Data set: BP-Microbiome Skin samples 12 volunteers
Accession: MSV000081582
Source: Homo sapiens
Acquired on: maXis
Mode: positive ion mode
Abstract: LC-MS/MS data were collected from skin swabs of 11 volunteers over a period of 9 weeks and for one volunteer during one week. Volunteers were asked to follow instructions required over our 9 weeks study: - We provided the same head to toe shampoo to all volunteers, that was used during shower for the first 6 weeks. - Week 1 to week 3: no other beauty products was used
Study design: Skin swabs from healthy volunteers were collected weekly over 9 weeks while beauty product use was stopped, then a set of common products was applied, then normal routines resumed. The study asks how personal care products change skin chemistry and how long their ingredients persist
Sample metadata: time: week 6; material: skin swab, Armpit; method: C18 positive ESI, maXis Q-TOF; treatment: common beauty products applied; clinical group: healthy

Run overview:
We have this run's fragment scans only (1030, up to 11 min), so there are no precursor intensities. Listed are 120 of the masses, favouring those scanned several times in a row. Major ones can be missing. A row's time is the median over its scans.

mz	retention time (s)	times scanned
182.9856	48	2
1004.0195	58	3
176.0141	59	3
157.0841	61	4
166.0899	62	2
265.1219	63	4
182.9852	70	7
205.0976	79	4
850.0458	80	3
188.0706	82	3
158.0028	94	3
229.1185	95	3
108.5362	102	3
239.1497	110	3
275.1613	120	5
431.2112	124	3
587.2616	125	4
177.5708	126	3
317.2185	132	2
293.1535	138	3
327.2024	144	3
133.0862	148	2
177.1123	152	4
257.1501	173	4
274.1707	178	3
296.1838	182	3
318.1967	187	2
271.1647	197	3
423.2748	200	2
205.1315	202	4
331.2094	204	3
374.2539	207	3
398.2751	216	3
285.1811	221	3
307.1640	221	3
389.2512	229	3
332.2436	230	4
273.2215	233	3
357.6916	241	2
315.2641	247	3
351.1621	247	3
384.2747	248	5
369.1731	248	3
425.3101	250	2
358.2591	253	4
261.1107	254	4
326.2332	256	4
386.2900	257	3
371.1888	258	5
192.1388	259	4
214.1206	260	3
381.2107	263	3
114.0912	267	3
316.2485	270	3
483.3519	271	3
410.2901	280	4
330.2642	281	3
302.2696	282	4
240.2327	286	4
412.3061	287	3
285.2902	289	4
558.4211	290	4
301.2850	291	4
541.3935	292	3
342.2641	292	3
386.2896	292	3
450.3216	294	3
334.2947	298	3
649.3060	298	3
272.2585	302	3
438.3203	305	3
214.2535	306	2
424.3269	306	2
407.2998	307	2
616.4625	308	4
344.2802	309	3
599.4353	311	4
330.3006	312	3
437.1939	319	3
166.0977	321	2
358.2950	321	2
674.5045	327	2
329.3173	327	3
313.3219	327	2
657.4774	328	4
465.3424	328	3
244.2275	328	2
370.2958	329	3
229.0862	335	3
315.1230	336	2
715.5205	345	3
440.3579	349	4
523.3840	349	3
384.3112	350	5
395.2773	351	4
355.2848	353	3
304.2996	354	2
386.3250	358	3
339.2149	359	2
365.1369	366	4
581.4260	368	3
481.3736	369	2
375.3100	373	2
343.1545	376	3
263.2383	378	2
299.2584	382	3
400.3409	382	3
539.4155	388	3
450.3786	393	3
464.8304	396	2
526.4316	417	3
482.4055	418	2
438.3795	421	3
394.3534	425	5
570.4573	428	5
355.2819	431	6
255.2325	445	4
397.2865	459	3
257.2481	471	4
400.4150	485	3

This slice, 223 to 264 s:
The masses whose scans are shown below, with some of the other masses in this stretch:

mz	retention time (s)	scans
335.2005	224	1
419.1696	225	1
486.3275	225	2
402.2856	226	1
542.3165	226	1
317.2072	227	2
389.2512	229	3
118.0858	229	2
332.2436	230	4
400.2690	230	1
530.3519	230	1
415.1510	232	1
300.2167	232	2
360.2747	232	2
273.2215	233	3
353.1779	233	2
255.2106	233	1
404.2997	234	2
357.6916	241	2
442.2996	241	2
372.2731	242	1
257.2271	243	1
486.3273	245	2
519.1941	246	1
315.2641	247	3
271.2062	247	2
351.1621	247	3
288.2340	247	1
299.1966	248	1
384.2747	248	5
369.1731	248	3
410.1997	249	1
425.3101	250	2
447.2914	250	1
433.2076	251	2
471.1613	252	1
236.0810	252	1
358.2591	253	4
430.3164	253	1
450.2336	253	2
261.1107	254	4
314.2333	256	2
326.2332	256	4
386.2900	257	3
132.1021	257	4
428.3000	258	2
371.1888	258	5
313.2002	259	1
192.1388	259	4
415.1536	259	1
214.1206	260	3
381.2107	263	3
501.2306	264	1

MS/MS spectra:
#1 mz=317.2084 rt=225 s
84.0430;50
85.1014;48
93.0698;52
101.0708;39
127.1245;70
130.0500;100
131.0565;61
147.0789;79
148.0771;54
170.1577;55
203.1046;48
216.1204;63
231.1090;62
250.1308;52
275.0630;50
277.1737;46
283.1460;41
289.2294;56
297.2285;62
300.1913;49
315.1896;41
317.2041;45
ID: Best ion formula, uncertain: C15H29N2O5+. This scan alone may not settle the call.

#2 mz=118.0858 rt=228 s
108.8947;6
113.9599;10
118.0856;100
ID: Best ion formula, uncertain: C5H12NO2+. This scan alone may not settle the call.

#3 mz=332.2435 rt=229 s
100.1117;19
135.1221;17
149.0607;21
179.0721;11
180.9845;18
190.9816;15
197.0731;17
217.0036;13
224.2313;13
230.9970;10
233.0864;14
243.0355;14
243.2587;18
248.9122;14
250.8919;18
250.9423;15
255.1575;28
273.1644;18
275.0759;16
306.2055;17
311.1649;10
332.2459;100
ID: Fragments with one fitting formula: 100.1117 C6H14N+.

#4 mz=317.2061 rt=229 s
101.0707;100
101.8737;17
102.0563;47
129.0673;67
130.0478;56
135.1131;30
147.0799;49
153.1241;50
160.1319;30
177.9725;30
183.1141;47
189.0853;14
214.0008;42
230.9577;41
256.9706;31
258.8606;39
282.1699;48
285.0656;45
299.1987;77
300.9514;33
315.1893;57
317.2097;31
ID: Ion C15H29N2O5+, likely [M+H]+ of C15H28N2O5; structure open.

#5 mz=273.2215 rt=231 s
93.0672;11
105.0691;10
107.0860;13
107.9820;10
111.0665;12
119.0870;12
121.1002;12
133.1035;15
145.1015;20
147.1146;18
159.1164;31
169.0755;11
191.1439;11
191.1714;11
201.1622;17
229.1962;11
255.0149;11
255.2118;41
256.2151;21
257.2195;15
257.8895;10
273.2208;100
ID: The ion is C19H29O+.

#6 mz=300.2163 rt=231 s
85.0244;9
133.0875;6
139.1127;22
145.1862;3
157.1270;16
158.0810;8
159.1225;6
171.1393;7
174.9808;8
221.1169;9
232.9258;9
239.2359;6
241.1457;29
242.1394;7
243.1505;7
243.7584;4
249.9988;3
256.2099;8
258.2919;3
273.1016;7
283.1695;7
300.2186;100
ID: Best ion formula, uncertain: C16H30NO4+.

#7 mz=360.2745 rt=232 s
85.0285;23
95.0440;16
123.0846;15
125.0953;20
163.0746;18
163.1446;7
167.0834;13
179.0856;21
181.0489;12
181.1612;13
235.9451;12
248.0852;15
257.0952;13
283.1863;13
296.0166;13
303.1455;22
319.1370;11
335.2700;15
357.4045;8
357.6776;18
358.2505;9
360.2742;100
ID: Best ion formula, uncertain: C19H38NO5+.

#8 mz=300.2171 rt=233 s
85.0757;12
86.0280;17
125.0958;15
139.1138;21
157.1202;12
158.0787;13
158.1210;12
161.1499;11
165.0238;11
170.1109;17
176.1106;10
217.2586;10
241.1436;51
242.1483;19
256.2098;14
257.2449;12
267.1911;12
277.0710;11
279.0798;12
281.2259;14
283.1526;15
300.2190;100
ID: Best ion formula, uncertain: C16H30NO4+. This scan alone may not settle the call.

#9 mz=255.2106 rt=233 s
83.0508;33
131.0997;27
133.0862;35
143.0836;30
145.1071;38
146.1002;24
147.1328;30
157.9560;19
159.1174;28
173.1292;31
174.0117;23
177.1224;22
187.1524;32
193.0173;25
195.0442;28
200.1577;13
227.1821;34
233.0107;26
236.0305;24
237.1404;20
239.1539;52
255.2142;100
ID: Fragments with one fitting formula: 159.1174 C12H15+.

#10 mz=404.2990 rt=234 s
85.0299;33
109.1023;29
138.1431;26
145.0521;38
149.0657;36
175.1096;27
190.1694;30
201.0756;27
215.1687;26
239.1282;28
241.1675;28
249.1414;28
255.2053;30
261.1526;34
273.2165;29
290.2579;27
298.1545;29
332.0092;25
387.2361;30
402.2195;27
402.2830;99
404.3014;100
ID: Fragments with one fitting formula: 109.1023 C8H13+.

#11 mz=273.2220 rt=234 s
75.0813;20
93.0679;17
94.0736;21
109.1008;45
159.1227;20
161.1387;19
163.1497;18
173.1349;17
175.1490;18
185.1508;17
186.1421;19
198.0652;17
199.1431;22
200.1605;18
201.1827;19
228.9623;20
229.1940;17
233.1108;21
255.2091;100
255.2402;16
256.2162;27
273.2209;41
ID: Best ion formula, uncertain: C19H29O+. Some main peaks are unassigned, so the spectrum may be mixed.

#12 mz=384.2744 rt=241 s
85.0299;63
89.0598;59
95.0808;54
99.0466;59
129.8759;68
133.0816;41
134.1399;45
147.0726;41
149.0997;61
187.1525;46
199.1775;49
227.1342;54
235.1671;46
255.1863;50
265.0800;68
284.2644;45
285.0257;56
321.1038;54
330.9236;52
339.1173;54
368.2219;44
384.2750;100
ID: Fragments with one fitting formula: 89.0598 C4H9O2+.

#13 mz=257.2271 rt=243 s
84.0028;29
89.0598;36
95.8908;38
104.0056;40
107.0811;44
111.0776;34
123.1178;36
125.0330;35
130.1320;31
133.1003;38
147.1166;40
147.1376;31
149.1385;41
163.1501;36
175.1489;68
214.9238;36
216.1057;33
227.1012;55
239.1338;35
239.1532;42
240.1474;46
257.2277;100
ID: Best ion formula, uncertain: C19H29+. Some main peaks are unassigned, so the spectrum may be mixed.

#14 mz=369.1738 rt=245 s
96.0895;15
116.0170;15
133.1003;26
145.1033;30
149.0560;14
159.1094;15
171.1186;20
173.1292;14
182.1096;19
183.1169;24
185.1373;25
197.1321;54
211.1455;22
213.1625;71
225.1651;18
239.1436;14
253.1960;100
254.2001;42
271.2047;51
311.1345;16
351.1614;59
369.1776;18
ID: [M+H]+ of C19H28O5S; best candidate, uncertain: dehydroepiandrosterone sulfate, CC12CCC3C(CC=C4CC(OS(=O)(=O)O)CCC43C)C1CCC2=O.
Chance of each structure for C19H28O5S [M+H]+: dehydroepiandrosterone sulfate, CC12CCC3C(CC=C4CC(OS(=O)(=O)O)CCC43C)C1CCC2=O, p=68%; CC1CC2C(CC=C3CC(OS(=O)(=O)O)CCC32C)C2CCC(=O)C12, p=18%; something else, p=14%
Peak formulas, by exact mass: 351.1614 C19H27O4S+ (H2O lost); 271.2047 C19H27O+ (H2O4S lost); 253.1960 C16H29S+; 239.1436 C17H19O+; 213.1625 C16H21+; 197.1321 C15H17+; 185.1373 C11H21S+; 183.1169 C14H15+; 171.1186 C10H19S+; 145.1033 C8H17S+; 133.1003 C10H13+

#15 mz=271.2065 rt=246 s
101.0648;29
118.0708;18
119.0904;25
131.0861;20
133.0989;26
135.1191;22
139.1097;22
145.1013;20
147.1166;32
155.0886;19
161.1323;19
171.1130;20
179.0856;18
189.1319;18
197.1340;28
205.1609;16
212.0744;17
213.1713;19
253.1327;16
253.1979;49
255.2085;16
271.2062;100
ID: Best ion formula, uncertain: C19H27O+. May be an in-source fragment. Some main peaks are unassigned, so the spectrum may be mixed.

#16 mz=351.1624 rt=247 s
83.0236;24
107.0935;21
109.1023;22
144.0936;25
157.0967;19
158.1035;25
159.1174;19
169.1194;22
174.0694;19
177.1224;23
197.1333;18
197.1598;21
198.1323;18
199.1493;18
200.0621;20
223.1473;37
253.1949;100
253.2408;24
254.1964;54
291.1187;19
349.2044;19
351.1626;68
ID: Best ion formula, uncertain: C19H27O4S+. This scan alone may not settle the call.

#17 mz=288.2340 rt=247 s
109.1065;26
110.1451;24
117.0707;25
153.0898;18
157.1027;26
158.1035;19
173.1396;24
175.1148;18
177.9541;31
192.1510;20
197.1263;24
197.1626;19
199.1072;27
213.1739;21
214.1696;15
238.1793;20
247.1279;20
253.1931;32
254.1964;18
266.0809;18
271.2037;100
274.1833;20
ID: Best ion formula, uncertain: C19H30NO+. Some main peaks are unassigned, so the spectrum may be mixed.

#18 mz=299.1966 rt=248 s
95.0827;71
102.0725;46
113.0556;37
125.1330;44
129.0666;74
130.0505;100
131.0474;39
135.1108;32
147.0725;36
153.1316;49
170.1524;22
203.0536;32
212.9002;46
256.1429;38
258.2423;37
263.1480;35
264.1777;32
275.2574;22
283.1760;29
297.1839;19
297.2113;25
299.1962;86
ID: The ion is C15H27N2O4+. This scan alone may not settle the call.

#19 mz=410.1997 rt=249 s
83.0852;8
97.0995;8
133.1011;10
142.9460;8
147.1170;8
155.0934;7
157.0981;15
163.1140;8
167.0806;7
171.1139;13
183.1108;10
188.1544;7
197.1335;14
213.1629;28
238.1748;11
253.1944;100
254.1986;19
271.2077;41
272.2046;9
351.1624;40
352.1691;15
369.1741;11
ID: Best ion formula, uncertain: C21H32NO5S+.
Peak formulas, by exact mass: 369.1741 C19H29O5S+ (C2H3N lost); 351.1624 C19H27O4S+ (C2H5NO lost); 253.1944 C19H25+; 213.1629 C16H21+; 197.1335 C15H17+; 163.1140 C8H19OS+; 147.1170 C11H15+; 133.1011 C10H13+; 83.0852 C6H11+

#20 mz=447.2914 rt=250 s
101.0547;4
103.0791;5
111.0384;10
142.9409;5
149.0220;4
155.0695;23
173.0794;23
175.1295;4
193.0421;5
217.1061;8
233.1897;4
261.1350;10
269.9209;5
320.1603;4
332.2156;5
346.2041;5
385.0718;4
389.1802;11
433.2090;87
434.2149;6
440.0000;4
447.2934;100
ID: Best ion formula, uncertain: C21H44NaO8+. Another ion of the same compound would help confirm this.

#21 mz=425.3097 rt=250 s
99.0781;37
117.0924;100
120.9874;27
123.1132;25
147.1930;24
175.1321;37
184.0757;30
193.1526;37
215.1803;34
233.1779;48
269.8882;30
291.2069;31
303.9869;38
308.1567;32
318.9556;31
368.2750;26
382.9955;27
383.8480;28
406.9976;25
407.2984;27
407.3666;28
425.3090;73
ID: Likely PPG (7), CC(O)COC(C)COC(C)COC(C)COC(C)COC(C)COC(C)CO (C21H44O8, [M+H]+). Some main peaks are unassigned, so the spectrum may be mixed.

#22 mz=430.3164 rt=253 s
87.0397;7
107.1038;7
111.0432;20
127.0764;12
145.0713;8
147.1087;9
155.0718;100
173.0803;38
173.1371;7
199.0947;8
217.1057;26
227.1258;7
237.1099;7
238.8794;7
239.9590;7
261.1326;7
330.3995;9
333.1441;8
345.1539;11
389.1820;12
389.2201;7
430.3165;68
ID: Best ion formula, uncertain: C23H44NO6+.
Peak formulas, by exact mass: 430.3165 precursor; 261.1326 C12H21O6+; 227.1258 C12H19O4+; 217.1057 C10H17O5+; 199.0947 C10H15O4+; 173.0803 C8H13O4+; 127.0764 C7H11O2+; 111.0432 C6H7O2+

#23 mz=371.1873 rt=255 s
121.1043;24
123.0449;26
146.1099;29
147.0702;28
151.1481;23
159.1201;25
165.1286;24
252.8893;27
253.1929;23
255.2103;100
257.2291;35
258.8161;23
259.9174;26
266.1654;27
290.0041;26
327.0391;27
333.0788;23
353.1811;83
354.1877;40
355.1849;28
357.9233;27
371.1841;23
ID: The ion is C19H31O5S+. This scan alone may not settle the call. Some main peaks are unassigned, so the spectrum may be mixed.

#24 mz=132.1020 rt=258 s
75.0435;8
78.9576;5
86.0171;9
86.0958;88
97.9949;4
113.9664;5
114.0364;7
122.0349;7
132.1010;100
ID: Tentatively Leucine, CC(C)CC(N)C(=O)O or a related isomer (C6H13NO2, [M+H]+). Likely class: Carboxylic acids and derivatives.
Peak formulas, by exact mass: 132.1010 precursor; 86.0958 C5H12N+ (CH2O2 lost); 75.0435 C3H7O2+ (C3H7N lost)

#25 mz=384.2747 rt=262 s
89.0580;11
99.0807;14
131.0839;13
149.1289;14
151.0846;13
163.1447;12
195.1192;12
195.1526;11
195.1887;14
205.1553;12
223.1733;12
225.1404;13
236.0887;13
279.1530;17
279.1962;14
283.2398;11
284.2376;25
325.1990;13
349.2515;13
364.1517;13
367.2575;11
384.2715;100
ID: Best ion formula, uncertain: C21H38NO5+. This scan alone may not settle the call. Some main peaks are unassigned, so the spectrum may be mixed.

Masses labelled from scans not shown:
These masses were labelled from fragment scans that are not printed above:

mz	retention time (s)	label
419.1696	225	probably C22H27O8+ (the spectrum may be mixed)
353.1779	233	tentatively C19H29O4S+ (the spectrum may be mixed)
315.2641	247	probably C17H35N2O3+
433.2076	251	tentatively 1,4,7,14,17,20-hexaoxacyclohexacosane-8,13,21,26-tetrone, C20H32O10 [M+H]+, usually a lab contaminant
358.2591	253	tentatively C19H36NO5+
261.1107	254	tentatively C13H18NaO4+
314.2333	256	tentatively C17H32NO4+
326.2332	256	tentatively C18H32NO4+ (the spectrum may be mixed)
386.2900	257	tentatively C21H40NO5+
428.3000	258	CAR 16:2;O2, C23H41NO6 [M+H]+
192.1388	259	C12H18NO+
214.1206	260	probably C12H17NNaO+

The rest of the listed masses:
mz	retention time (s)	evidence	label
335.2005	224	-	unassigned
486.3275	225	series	probably a PEG-type polymer or detergent, one of a series with steps of C2H4O
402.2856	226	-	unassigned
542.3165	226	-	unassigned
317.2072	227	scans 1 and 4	probably C15H28N2O5 [M+H]+
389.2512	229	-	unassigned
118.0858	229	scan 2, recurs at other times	tentatively C5H12NO2+ (perhaps background, or a peak's tail)
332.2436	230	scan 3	unassigned
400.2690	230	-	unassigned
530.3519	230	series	probably a PEG-type polymer or detergent, one of a series with steps of C2H4O
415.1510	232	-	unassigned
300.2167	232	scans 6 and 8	tentatively C16H30NO4+
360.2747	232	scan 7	tentatively C19H38NO5+
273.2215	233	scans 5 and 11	probably C19H29O+
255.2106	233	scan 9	unassigned
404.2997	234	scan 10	unassigned
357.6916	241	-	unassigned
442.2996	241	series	probably a PEG-type polymer or detergent, one of a series with steps of C2H4O
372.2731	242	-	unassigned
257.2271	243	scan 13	tentatively C19H29+ (the spectrum may be mixed)
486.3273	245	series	probably a PEG-type polymer or detergent, one of a series with steps of C2H4O
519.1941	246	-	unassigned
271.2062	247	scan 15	tentatively C19H27O+ (the spectrum may be mixed)
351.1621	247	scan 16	tentatively C19H27O4S+
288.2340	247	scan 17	tentatively C19H30NO+ (the spectrum may be mixed)
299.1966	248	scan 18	probably C15H27N2O4+
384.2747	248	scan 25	tentatively C21H38NO5+ (the spectrum may be mixed)
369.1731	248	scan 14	tentatively dehydroepiandrosterone sulfate, C19H28O5S [M+H]+
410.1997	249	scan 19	tentatively C21H32NO5S+
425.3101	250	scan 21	likely PPG (7), C21H44O8 [M+H]+ (the spectrum may be mixed), usually a lab contaminant
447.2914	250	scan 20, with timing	probably [M+Na]+ of the molecule that gives 425.3101 (likely PPG (7)), usually a lab contaminant
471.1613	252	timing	probably [M+K]+ of the molecule that gives 433.2076 (C20H32O10), usually a lab contaminant
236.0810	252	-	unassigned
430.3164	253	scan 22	tentatively C23H44NO6+
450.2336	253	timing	probably [M+NH4]+ of the molecule that gives 433.2076 (C20H32O10), usually a lab contaminant
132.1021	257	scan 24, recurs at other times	tentatively Leucine or an isomer, C6H13NO2 [M+H]+ (perhaps background, or a peak's tail)
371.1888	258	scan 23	probably C19H31O5S+ (the spectrum may be mixed)
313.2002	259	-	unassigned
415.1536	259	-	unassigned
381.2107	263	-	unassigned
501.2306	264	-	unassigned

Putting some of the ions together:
- At 250 s, 2 masses probably come from one molecule, likely PPG (7) (C21H44O8), usually a lab contaminant: 425.3101 [M+H]+ and 447.2914 [M+Na]+.
- At 251 s, 3 masses probably come from one molecule, tentatively 1,4,7,14,17,20-hexaoxacyclohexacosane-8,13,21,26-tetrone (C20H32O10), usually a lab contaminant: 433.2076 [M+H]+, 450.2336 [M+NH4]+ and 471.1613 [M+K]+.